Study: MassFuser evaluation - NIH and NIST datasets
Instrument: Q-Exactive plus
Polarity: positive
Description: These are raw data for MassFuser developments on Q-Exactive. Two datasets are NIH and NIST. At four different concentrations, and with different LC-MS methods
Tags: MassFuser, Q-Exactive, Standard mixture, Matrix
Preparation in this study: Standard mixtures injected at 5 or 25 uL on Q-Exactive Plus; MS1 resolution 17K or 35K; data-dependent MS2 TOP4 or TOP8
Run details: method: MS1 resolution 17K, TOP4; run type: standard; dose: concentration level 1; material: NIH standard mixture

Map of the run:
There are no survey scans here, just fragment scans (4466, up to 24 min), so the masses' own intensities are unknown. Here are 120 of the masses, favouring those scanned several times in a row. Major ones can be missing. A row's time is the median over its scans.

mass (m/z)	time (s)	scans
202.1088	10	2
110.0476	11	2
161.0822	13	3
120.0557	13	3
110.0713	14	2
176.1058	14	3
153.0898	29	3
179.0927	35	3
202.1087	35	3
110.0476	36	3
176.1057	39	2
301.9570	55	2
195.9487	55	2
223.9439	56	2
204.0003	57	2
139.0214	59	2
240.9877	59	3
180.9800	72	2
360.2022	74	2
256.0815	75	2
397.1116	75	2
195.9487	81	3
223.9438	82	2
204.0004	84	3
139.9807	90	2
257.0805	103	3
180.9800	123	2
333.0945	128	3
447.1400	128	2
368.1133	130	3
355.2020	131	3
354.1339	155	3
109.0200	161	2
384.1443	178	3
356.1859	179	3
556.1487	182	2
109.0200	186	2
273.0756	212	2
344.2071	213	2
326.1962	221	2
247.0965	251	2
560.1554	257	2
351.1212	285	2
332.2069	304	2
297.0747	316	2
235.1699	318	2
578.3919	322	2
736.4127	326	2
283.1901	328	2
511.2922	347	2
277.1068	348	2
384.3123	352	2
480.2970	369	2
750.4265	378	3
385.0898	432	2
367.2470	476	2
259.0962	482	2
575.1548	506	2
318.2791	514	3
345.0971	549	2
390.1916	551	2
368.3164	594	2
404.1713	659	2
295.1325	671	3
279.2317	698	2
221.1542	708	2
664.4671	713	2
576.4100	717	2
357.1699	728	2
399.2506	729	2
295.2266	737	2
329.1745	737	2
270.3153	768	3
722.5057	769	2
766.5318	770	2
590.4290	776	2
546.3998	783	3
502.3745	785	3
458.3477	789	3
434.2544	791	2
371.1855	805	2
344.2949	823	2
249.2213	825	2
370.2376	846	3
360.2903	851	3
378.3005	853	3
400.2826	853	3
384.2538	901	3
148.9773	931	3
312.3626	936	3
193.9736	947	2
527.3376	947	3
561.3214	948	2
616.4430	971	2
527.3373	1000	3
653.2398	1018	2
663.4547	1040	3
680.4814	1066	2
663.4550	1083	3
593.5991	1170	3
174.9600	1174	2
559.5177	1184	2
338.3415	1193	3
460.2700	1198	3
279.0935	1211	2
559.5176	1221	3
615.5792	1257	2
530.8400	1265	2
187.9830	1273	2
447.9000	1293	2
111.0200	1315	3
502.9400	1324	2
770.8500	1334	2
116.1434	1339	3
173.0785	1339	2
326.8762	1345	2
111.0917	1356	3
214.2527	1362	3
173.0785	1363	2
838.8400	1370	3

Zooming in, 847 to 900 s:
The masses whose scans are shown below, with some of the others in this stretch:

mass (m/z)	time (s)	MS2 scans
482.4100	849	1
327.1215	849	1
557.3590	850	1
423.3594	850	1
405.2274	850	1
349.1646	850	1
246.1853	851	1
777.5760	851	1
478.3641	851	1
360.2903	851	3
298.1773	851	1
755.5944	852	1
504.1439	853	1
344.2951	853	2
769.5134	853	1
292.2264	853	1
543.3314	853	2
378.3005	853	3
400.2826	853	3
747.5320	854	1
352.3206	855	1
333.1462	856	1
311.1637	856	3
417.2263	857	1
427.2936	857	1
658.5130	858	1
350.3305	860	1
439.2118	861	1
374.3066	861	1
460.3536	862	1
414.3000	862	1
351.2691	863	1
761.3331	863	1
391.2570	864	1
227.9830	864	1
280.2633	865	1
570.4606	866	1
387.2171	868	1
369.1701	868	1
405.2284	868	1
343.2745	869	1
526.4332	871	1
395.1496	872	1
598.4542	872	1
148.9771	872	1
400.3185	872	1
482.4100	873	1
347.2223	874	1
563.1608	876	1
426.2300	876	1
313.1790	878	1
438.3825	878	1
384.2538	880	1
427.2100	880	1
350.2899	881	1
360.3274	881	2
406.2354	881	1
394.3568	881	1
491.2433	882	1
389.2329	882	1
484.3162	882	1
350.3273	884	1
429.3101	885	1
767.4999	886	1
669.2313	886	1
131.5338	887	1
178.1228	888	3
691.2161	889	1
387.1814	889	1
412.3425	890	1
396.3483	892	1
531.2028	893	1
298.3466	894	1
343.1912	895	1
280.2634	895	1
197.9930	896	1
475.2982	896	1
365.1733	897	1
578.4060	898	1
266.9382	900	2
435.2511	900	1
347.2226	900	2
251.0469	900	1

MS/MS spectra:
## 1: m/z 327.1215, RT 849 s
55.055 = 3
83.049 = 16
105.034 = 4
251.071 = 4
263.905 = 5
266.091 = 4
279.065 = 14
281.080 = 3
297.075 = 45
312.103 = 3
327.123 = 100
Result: Ion formula probably C19H19O5+.
Peak assignments: 327.123 C19H19O5+ precursor | 297.075 C17H13O5+ (loss of C2H6) | 279.065 C17H11O4+ | 251.071 C16H11O3+ (loss of C3H8O2) | 105.034 C7H5O+ | 83.049 C5H7O+ | 55.055 C4H7+

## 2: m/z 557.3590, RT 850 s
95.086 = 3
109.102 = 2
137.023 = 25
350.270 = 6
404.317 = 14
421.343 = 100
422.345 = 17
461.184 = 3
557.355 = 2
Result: Tentative formulas, best first: C32H49N2O6+ 0.58. If C32H49N2O6+: fragment formulas: 421.343 C25H45N2O3+, 404.317 C25H42NO3+, 350.270 C21H36NO3+, 137.023 C7H5O3+.

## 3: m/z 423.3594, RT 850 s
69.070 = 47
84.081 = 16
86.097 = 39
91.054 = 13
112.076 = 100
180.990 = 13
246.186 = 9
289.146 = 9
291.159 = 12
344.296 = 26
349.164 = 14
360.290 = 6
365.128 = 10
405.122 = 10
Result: Ion formula probably C25H47N2O3+.
Peak assignments: 360.290 C23H38NO2+ | 344.296 C23H38NO+ | 112.076 C6H10NO+ | 91.054 C7H7+ | 86.097 C5H12N+ | 84.081 C5H10N+ | 69.070 C5H9+

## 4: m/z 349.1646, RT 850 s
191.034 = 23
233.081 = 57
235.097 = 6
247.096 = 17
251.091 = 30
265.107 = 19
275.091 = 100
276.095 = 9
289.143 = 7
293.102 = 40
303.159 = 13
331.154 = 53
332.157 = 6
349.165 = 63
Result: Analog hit: 3-[5-hydroxy-7-methoxy-2,3-dimethyl-6-(3-methylbut-2-enyl)-4-oxo-2,3-dihydrochromen-8-yl]hexanoic acid | CCCC(CC(=O)O)c1c(OC)c(CC=C(C)C)c(O)c2c1OC(C)C(C)C2=O | [M+H]+ | delta -56.0626 | -C4H8. So [M+H]+ of C19H24O6. The formula is firmer than the structure.
Peak assignments: 349.165 C19H25O6+ precursor | 331.154 C19H23O5+ (loss of H2O) | 303.159 C18H23O4+ (loss of CH2O2) | 293.102 C15H17O6+ (loss of C4H8) | 289.143 C17H21O4+ (loss of C2H4O2) | 275.091 C15H15O5+ (loss of C4H10O) | 265.107 C14H17O5+ (loss of C5H8O) | 251.091 C13H15O5+ (loss of C6H10O) | 247.096 C14H15O4+ | 235.097 C13H15O4+ | 233.081 C13H13O4+ | 191.034 C10H7O4+

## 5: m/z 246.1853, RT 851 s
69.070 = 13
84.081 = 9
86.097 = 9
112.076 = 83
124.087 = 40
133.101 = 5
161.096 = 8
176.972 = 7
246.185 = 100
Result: The ion is C16H24NO+.
Peak assignments: 246.185 C16H24NO+ precursor | 161.096 C11H13O+ (loss of C5H11N) | 133.101 C10H13+ | 112.076 C6H10NO+ | 86.097 C5H12N+ | 84.081 C5H10N+ | 69.070 C5H9+

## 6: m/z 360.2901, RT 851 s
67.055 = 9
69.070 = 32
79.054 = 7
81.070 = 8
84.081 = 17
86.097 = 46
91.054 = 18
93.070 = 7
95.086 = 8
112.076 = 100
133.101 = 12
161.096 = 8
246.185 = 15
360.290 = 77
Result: The ion is C23H38NO2+.
Peak assignments: 360.290 C23H38NO2+ precursor | 246.185 C16H24NO+ | 161.096 C11H13O+ | 133.101 C10H13+ | 112.076 C6H10NO+ | 95.086 C7H11+ | 93.070 C7H9+ | 91.054 C7H7+ | 86.097 C5H12N+ | 84.081 C5H10N+ | 81.070 C6H9+ | 79.054 C6H7+ | 69.070 C5H9+ | 67.055 C5H7+

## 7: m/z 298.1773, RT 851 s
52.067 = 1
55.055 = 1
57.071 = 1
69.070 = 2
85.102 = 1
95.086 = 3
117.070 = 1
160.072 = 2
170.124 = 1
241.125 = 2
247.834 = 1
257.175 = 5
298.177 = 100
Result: Small ions: 117.070 C9H9+, 95.086 C7H11+, 85.102 C6H13+, 69.070 C5H9+, 55.055 C4H7+.

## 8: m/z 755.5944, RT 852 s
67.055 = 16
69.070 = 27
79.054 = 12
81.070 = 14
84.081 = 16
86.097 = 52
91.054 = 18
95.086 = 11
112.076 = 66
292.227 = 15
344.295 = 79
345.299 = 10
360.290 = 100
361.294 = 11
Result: The ion is C46H79N2O6+.
Peak assignments: 360.290 C23H38NO2+ | 344.295 C23H38NO+ | 292.227 C18H30NO2+ | 112.076 C6H10NO+ | 95.086 C7H11+ | 91.054 C7H7+ | 86.097 C5H12N+ | 84.081 C5H10N+ | 81.070 C6H9+ | 79.054 C6H7+ | 69.070 C5H9+ | 67.055 C5H7+

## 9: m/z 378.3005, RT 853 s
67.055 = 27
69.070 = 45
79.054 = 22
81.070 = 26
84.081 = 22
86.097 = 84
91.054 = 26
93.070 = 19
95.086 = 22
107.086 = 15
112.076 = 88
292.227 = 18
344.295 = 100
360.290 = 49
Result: The ion is C23H40NO3+.
Peak assignments: 360.290 C23H38NO2+ (loss of H2O) | 292.227 C18H30NO2+ (loss of C5H10O) | 112.076 C6H10NO+ | 107.086 C8H11+ | 95.086 C7H11+ | 93.070 C7H9+ | 91.054 C7H7+ | 86.097 C5H12N+ | 84.081 C5H10N+ | 81.070 C6H9+ | 79.054 C6H7+ | 69.070 C5H9+ | 67.055 C5H7+

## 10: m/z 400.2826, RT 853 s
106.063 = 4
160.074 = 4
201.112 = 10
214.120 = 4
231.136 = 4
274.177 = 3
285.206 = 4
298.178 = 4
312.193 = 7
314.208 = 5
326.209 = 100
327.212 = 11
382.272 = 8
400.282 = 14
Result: Tentatively the lipid FA 18:3;O2 amide of piperidine (C23H39NO3, [M+Na]+). Another ion of the same compound would help confirm this.
Peak assignments: 400.282 C23H39NNaO3+ precursor | 382.272 C23H37NNaO2+ (loss of H2O) | 326.209 C19H29NNaO2+ (loss of C4H10O) | 314.208 C18H29NNaO2+ (loss of C5H10O) | 312.193 C18H27NNaO2+ (loss of C5H12O) | 214.120 C12H17NNaO+ | 160.074 C8H11NNaO+

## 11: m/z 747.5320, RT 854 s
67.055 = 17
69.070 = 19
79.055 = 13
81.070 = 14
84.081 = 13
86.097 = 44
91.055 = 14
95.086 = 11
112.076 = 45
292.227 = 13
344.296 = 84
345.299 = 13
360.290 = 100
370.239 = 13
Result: Tentative formulas, best first: C46H71N2O6+ 0.12. Small ions: 112.076 C6H10NO+, 95.086 C7H11+, 91.055 C7H7+, 86.097 C5H12N+, 84.081 C5H10N+, 81.070 C6H9+, 79.055 C6H7+, 69.070 C5H9+, 67.055 C5H7+. Often a marker: 86.097 (leucine or isoleucine immonium); isomers are possible.

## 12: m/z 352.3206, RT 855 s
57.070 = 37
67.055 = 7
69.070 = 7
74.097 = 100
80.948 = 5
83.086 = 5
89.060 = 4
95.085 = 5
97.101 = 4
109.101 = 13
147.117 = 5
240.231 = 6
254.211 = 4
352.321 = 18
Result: The ion is C22H42NO2+.
Peak assignments: 352.321 C22H42NO2+ precursor | 254.211 C15H28NO2+ (loss of C7H14) | 240.231 C15H30NO+ | 147.117 C11H15+ | 109.101 C8H13+ | 97.101 C7H13+ | 95.085 C7H11+ | 83.086 C6H11+ | 74.097 C4H12N+ | 69.070 C5H9+ | 67.055 C5H7+ | 57.070 C4H9+

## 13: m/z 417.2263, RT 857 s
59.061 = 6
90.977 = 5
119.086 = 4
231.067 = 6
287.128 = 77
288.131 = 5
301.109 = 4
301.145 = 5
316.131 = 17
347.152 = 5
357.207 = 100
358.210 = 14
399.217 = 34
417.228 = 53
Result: Ion C24H33O6+, likely [M+H]+ of C24H32O6; structure open.
Ranked candidates for C24H32O6 [M+H]+: 9% CCCCCC(CC(=O)O)c1c(O)c2c(c3c1OC(C)(C)C=C3)OC(C)C(C)C2=O | 7% CCCCCC(CC(=O)O)c1c2c(c(O)c3c1OC(C)C(C)C3=O)C=CC(C)(C)O2 | 84% something else
Peak assignments: 417.228 C24H33O6+ precursor | 399.217 C24H31O5+ (loss of H2O) | 357.207 C22H29O4+ (loss of C2H4O2) | 316.131 C18H20O5+• | 287.128 C17H19O4+ | 119.086 C9H11+

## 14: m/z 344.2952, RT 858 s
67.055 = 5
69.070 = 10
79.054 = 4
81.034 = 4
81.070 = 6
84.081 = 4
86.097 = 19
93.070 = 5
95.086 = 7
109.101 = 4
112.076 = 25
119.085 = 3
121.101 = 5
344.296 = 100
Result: The ion is C23H38NO+.
Peak assignments: 344.296 C23H38NO+ precursor | 121.101 C9H13+ | 119.085 C9H11+ | 112.076 C6H10NO+ | 109.101 C8H13+ | 95.086 C7H11+ | 93.070 C7H9+ | 86.097 C5H12N+ | 84.081 C5H10N+ | 81.070 C6H9+ | 81.034 C5H5O+ | 79.054 C6H7+ | 69.070 C5H9+ | 67.055 C5H7+

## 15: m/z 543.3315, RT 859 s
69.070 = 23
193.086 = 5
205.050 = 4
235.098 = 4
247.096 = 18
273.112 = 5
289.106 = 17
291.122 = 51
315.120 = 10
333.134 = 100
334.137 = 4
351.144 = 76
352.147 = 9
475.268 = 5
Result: Ion C32H47O7+, likely [M+H]+ of C32H46O7; structure open.
Peak assignments: 475.268 C27H39O7+ (loss of C5H8) | 351.144 C18H23O7+ | 333.134 C18H21O6+ | 291.122 C16H19O5+ | 273.112 C16H17O4+ | 247.096 C14H15O4+ | 235.098 C13H15O4+ | 205.050 C11H9O4+ | 193.086 C11H13O3+ | 69.070 C5H9+

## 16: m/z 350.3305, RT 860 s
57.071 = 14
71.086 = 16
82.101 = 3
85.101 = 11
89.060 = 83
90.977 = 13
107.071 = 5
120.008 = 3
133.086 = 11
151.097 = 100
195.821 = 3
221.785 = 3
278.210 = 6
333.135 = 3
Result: Small ions: 133.086 C6H13O3+, 89.060 C4H9O2+, 85.101 C6H13+, 71.086 C5H11+, 57.071 C4H9+. Often a marker: 89.060 (polyethylene glycol unit); isomers are possible.

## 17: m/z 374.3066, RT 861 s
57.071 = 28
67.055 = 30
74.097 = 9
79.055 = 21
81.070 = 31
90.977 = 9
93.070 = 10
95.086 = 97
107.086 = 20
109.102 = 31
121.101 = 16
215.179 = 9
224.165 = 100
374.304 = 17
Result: Formula only (level 4): ion C24H40NO2+; adduct uncertain.
Peak assignments: 374.304 C24H40NO2+ precursor | 224.165 C13H22NO2+ | 215.179 C16H23+ | 121.101 C9H13+ | 109.102 C8H13+ | 107.086 C8H11+ | 95.086 C7H11+ | 93.070 C7H9+ | 81.070 C6H9+ | 79.055 C6H7+ | 74.097 C4H12N+ | 67.055 C5H7+ | 57.071 C4H9+

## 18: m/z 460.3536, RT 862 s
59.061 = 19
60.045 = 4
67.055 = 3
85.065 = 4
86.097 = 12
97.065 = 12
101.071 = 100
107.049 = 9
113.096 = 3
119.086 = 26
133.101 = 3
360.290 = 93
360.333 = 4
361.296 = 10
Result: Tentative formulas, best first: C27H46N3O3+ 0.63. Top candidate: [M+H]+ of C27H45N3O3. If C27H46N3O3+: assigned ions: 360.290 C23H38NO2+, 119.086 C9H11+, 107.049 C7H7O+, 101.071 C4H9N2O+, 97.065 C6H9O+, 86.097 C5H12N+, 60.045 C2H6NO+, 59.061 C2H7N2+.

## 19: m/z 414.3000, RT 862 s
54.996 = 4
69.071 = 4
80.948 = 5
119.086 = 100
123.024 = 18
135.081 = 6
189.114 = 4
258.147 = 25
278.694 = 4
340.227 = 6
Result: Ion formula probably C26H40NO3+.
Peak assignments: 340.227 C22H30NO2+ (loss of C4H10O) | 135.081 C9H11O+ | 119.086 C9H11+

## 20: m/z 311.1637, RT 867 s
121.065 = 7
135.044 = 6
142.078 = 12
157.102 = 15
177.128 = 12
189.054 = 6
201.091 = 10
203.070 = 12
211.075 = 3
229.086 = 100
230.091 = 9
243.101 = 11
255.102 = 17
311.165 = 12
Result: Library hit: 4-ethenyl-4,10-dimethyl-2-(2-methylprop-1-enyl)-2,3-dihydropyrano[3,2-c]chromen-5-one; C20H22O3; [M+H]+; C=CC1(C)CC(C=C(C)C)Oc2c1c(=O)oc1cccc(C)c21.
Peak assignments: 311.165 C20H23O3+ precursor | 255.102 C16H15O3+ (loss of C4H8) | 243.101 C15H15O3+ (loss of C5H8) | 229.086 C14H13O3+ (loss of C6H10) | 211.075 C14H11O2+ | 203.070 C12H11O3+ | 201.091 C13H13O2+ | 189.054 C11H9O3+ | 177.128 C12H17O+ | 157.102 C12H13+ | 142.078 C11H10+• | 135.044 C8H7O2+ | 121.065 C8H9O+

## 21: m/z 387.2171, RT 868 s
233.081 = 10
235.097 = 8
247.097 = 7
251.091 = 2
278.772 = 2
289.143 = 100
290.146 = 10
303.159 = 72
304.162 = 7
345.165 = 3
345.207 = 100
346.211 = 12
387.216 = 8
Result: The ion is C23H31O5+. Likely class: Benzopyrans.
Peak assignments: 387.216 C23H31O5+ precursor | 345.207 C21H29O4+ (loss of C2H2O) | 303.159 C18H23O4+ (loss of C5H8O) | 289.143 C17H21O4+ (loss of C6H10O) | 247.097 C14H15O4+ | 235.097 C13H15O4+ | 233.081 C13H13O4+

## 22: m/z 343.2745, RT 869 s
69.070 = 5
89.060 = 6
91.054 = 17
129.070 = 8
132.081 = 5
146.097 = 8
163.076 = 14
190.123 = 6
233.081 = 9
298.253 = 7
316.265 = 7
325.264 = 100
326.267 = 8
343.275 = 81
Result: Level 4: C22H34N2O | [M+H]+.
Peak assignments: 343.275 C22H35N2O+ precursor | 325.264 C22H33N2+ (loss of H2O) | 316.265 C21H34NO+ (loss of HCN) | 298.253 C21H32N+ (loss of CH3NO) | 190.123 C12H16NO+ | 146.097 C10H12N+ | 132.081 C9H10N+ | 129.070 C10H9+ | 91.054 C7H7+ | 69.070 C5H9+

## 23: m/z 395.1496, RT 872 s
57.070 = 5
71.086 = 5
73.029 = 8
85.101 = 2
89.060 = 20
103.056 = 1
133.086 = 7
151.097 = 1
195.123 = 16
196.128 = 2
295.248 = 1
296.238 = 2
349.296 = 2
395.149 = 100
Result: Precursor ion composition C23H23O6+; no structure assigned.
Peak assignments: 395.149 C23H23O6+ precursor | 85.101 C6H13+ | 73.029 C3H5O2+ | 71.086 C5H11+ | 57.070 C4H9+

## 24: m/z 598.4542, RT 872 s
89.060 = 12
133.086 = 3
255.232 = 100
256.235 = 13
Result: Likely CCCCCCCCCCCCCC(=O)OCCOCCOCCOCCOCCOCCOCCOCCO or a close isomer (C30H60O10, [M+NH4]+). Likely class: Fatty Acyls.
Peak assignments: 255.232 C16H31O2+ | 89.060 C4H9O2+

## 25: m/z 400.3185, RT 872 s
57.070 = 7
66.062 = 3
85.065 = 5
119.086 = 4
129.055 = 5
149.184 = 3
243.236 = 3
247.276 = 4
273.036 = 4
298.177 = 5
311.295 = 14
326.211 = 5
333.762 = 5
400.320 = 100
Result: Ion formula probably C24H43NNaO2+. Another ion of the same compound would help confirm this.
Peak assignments: 400.320 C24H43NNaO2+ precursor | 311.295 C20H39O2+ (loss of C4H4NNa) | 129.055 C7H8NNa+• | 119.086 C9H11+ | 85.065 C5H9O+ | 57.070 C4H9+

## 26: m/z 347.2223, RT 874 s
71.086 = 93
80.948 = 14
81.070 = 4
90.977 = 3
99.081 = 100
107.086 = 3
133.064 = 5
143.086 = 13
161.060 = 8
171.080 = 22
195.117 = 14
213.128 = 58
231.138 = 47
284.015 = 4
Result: The ion is C21H31O4+.
Peak assignments: 231.138 C15H19O2+ | 213.128 C15H17O+ | 171.080 C12H11O+ | 161.060 C10H9O2+ | 143.086 C11H11+ | 133.064 C9H9O+ | 99.081 C6H11O+ | 81.070 C6H9+ | 71.086 C5H11+

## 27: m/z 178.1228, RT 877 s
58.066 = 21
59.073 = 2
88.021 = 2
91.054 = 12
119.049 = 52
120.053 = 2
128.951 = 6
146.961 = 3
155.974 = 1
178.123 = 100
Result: The ion is C11H16NO+.
Ranked candidates for C11H16NO [M]+: 34% (3-formylphenyl)methyl-trimethylazanium, C[N+](C)(C)Cc1cccc(C=O)c1 | 27% (2-formylphenyl)methyl-trimethylazanium, C[N+](C)(C)Cc1ccccc1C=O | 16% trimethyl(phenacyl)azanium, C[N+](C)(C)CC(=O)c1ccccc1 | 4% (4-formylphenyl)methyl-trimethylazanium, C[N+](C)(C)Cc1ccc(C=O)cc1 | 19% something else
Peak assignments: 178.123 C11H16NO+ precursor | 119.049 C8H7O+ (loss of C3H9N) | 91.054 C7H7+ (loss of C4H9NO) | 58.066 C3H8N+

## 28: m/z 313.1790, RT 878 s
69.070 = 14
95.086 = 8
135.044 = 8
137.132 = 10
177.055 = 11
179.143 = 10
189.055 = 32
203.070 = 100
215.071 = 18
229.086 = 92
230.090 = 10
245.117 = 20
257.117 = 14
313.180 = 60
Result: Ion C20H25O3+, likely [M+H]+ of C20H24O3; structure open.
Ranked candidates for C20H24O3 [M+H]+: 27% CC(C)=CCCC1(C)c2c(c3c(C)cccc3oc2=O)OC1C | 3% C=CC1(C)CC(CC(C)C)Oc2c1c(=O)oc1cccc(C)c21 (in silico) | 70% something else
Peak assignments: 313.180 C20H25O3+ precursor | 257.117 C16H17O3+ (loss of C4H8) | 245.117 C15H17O3+ (loss of C5H8) | 229.086 C14H13O3+ (loss of C6H12) | 215.071 C13H11O3+ (loss of C7H14) | 203.070 C12H11O3+ | 189.055 C11H9O3+ | 179.143 C12H19O+ | 177.055 C10H9O3+ | 137.132 C10H17+ | 135.044 C8H7O2+ | 95.086 C7H11+ | 69.070 C5H9+

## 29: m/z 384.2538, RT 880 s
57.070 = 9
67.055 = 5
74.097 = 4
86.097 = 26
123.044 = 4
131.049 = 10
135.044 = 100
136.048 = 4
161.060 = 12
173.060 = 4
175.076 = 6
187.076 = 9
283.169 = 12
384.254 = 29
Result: [M+H]+, C24H33NO3, CC(C)CNC(=O)C=CC=CCCCCCCC=Cc1ccc2c(c1)OCO2, guineensine [level 2] Chain, branch and double-bond positions are not determined.
Peak assignments: 384.254 C24H34NO3+ precursor | 283.169 C19H23O2+ | 187.076 C12H11O2+ | 175.076 C11H11O2+ | 173.060 C11H9O2+ | 161.060 C10H9O2+ | 135.044 C8H7O2+ | 131.049 C9H7O+ | 123.044 C7H7O2+ | 86.097 C5H12N+ | 74.097 C4H12N+ | 67.055 C5H7+ | 57.070 C4H9+

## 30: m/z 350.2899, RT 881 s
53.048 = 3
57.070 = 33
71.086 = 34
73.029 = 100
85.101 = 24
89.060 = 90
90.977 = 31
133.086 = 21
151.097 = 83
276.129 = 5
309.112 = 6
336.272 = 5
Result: Ion C18H40NO5+, likely [M+NH4]+ of C18H36O5; structure open. Likely class: Carboxylic acids and derivatives.
Ranked candidates for C18H36O5 [M+NH4]+: 19% CCCCCCCCCCCOCCOCCOCCOC=O (in silico) | 81% something else
Peak assignments: 151.097 C6H15O4+ | 85.101 C6H13+ | 73.029 C3H5O2+ | 71.086 C5H11+ | 57.070 C4H9+

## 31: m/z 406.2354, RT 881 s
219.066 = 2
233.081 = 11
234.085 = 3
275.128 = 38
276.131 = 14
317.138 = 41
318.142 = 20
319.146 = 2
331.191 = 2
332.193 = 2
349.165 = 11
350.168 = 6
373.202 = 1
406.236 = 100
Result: Comes out with scan 29, and together they fit one molecule, C24H33NO3, as [M+H]+ there and [M+Na]+ here. [M+Na]+ of C24H33NO3; a weak lead is guineensine, CC(C)CNC(=O)C=CC=CCCCCCCC=Cc1ccc2c(c1)OCO2 or something close to it. Another ion of the same compound would help confirm this.
Peak assignments: 406.236 C24H33NNaO3+ precursor | 349.165 C20H24NNaO3+• | 275.128 C17H18NNaO+• | 233.081 C14H12NNaO+•

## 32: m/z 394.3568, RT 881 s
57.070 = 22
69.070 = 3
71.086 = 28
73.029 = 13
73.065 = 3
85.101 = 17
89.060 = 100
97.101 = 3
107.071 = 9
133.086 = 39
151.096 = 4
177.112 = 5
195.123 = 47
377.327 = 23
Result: Small ions: 133.086 C6H13O3+, 107.071 C4H11O3+, 89.060 C4H9O2+, 85.101 C6H13+, 73.029 C3H5O2+, 71.086 C5H11+, 57.070 C4H9+. Often a marker: 133.086 (polyethylene glycol unit), 89.060 (polyethylene glycol unit); isomers are possible.

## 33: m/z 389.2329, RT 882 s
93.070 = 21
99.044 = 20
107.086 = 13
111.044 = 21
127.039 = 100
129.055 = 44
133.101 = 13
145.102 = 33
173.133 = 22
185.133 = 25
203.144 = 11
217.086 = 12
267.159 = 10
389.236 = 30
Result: Ion formula probably C23H33O5+.
Peak assignments: 389.236 C23H33O5+ precursor | 267.159 C15H23O4+ | 217.086 C13H13O3+ | 203.144 C14H19O+ | 185.133 C14H17+ | 173.133 C13H17+ | 145.102 C11H13+ | 133.101 C10H13+ | 129.055 C6H9O3+ | 127.039 C6H7O3+ | 111.044 C6H7O2+ | 107.086 C8H11+ | 99.044 C5H7O2+ | 93.070 C7H9+

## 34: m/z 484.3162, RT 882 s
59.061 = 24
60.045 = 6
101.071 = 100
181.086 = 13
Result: Tentative formulas, best first: C28H42N3O4+ 0.15. Small ions: 101.071 C4H9N2O+, 60.045 C2H6NO+, 59.061 C2H7N2+.

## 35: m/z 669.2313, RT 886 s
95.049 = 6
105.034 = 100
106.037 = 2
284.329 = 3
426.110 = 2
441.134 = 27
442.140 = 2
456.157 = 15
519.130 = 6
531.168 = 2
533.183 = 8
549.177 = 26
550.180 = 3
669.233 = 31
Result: Tentative formulas, best first: C36H38NaO11+ 0.12. Small ions: 95.049 C6H7O+.

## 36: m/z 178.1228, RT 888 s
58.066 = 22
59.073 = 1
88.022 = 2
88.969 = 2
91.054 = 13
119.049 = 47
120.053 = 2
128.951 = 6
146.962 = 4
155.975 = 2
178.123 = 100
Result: The ion is C11H16NO+.
Ranked candidates for C11H16NO [M]+: 34% (3-formylphenyl)methyl-trimethylazanium, C[N+](C)(C)Cc1cccc(C=O)c1 | 27% (2-formylphenyl)methyl-trimethylazanium, C[N+](C)(C)Cc1ccccc1C=O | 16% trimethyl(phenacyl)azanium, C[N+](C)(C)CC(=O)c1ccccc1 | 4% (4-formylphenyl)methyl-trimethylazanium, C[N+](C)(C)Cc1ccc(C=O)cc1 | 19% something else
Peak assignments: 178.123 C11H16NO+ precursor | 119.049 C8H7O+ (loss of C3H9N) | 91.054 C7H7+ (loss of C4H9NO) | 58.066 C3H8N+

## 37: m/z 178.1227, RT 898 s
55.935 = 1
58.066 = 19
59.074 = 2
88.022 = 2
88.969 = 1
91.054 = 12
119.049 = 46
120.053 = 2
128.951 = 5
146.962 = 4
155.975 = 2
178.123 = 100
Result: The ion is C11H16NO+.
Ranked candidates for C11H16NO [M]+: 34% (3-formylphenyl)methyl-trimethylazanium, C[N+](C)(C)Cc1cccc(C=O)c1 | 27% (2-formylphenyl)methyl-trimethylazanium, C[N+](C)(C)Cc1ccccc1C=O | 16% trimethyl(phenacyl)azanium, C[N+](C)(C)CC(=O)c1ccccc1 | 4% (4-formylphenyl)methyl-trimethylazanium, C[N+](C)(C)Cc1ccc(C=O)cc1 | 19% something else
Peak assignments: 178.123 C11H16NO+ precursor | 119.049 C8H7O+ (loss of C3H9N) | 91.054 C7H7+ (loss of C4H9NO) | 58.066 C3H8N+

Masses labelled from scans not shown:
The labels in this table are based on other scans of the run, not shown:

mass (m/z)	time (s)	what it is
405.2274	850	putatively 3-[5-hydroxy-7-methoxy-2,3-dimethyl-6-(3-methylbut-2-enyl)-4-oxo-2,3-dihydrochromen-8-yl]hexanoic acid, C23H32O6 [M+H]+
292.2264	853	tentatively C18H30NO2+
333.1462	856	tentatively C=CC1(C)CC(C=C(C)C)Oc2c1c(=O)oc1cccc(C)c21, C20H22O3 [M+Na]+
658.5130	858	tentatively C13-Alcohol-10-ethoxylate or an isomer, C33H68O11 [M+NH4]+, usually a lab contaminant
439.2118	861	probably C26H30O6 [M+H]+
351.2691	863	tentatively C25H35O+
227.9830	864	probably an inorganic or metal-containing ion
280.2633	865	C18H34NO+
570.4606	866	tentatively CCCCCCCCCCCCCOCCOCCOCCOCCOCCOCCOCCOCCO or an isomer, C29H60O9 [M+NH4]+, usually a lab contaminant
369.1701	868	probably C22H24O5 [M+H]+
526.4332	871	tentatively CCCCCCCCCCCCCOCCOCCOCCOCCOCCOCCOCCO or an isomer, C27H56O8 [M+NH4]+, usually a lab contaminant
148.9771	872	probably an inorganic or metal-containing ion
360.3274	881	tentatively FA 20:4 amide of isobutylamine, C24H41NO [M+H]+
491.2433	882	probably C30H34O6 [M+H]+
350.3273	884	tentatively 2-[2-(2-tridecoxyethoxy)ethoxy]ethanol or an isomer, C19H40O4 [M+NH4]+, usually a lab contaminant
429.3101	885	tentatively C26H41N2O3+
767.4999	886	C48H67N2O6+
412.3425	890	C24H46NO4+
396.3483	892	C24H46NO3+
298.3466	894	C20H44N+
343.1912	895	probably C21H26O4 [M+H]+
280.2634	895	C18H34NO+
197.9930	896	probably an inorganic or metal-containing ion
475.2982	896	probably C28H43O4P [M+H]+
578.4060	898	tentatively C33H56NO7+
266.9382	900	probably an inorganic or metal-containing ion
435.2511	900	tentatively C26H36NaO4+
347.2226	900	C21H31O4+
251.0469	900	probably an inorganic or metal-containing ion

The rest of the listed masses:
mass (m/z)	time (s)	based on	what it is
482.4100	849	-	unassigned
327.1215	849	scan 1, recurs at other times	tentatively C19H19O5+ (perhaps background, or a peak's tail)
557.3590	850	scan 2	unassigned
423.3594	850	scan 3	tentatively C25H47N2O3+
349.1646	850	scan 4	probably C19H24O6 [M+H]+
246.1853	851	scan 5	C16H24NO+
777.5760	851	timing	probably [2M+Na]+ of the molecule that gives 400.2826 (tentatively FA 18:3;O2 amide of piperidine)
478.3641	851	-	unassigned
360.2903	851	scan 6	C23H38NO2+
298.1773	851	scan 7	unassigned
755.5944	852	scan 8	C46H79N2O6+
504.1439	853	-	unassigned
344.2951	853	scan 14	C23H38NO+
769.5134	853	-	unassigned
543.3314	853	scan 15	probably C32H46O7 [M+H]+
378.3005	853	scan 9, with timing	probably [M+H]+ of the molecule that gives 400.2826 (tentatively FA 18:3;O2 amide of piperidine)
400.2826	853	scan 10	tentatively FA 18:3;O2 amide of piperidine, C23H39NO3 [M+Na]+
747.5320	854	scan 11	unassigned
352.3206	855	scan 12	C22H42NO2+
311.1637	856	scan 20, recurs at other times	putatively 4-ethenyl-4,10-dimethyl-2-(2-methylprop-1-enyl)-2,3-dihydropyrano[3,2-c]chromen-5-one, C20H22O3 [M+H]+ (perhaps background, or a peak's tail)
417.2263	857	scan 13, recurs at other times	probably C24H32O6 [M+H]+ (perhaps background, or a peak's tail)
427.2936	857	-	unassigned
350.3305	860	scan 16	unassigned
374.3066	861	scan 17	C24H40NO2+
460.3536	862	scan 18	unassigned
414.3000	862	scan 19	tentatively C26H40NO3+
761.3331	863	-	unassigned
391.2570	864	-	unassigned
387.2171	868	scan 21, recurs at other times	C23H31O5+ (perhaps background, or a peak's tail)
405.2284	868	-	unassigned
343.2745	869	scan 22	probably C22H34N2O [M+H]+
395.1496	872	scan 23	C23H23O6+
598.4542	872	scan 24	likely CCCCCCCCCCCCCC(=O)OCCOCCOCCOCCOCCOCCOCCOCCO or an isomer, C30H60O10 [M+NH4]+, usually a lab contaminant
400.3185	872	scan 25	tentatively C24H43NNaO2+
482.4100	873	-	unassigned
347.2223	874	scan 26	C21H31O4+
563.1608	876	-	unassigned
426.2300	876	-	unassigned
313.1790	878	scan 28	probably C20H24O3 [M+H]+
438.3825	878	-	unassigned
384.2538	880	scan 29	putatively guineensine or an isomer, C24H33NO3 [M+H]+
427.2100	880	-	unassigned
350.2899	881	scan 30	probably C18H36O5 [M+NH4]+
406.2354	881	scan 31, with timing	probably [M+Na]+ of the molecule that gives 384.2538 (putatively guineensine or an isomer)
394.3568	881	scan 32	unassigned
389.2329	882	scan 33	tentatively C23H33O5+
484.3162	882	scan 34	unassigned
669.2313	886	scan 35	unassigned
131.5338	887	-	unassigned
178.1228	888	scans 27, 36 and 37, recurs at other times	C11H16NO+ (perhaps background, or a peak's tail)
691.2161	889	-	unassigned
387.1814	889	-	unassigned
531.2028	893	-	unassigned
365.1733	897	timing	probably [M+Na]+ of the molecule that gives 343.1912 (C21H26O4)

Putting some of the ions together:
- At 853 s, 3 masses probably come from one molecule, tentatively FA 18:3;O2 amide of piperidine (C23H39NO3): 400.2826 [M+Na]+, 378.3005 [M+H]+ and 777.5760 [2M+Na]+.
- At 880 s, 2 masses probably come from one molecule, putatively guineensine or an isomer (C24H33NO3): 384.2538 [M+H]+ and 406.2354 [M+Na]+.
- At 895 s, 2 masses probably come from one molecule, C21H26O4: 343.1912 [M+H]+ and 365.1733 [M+Na]+.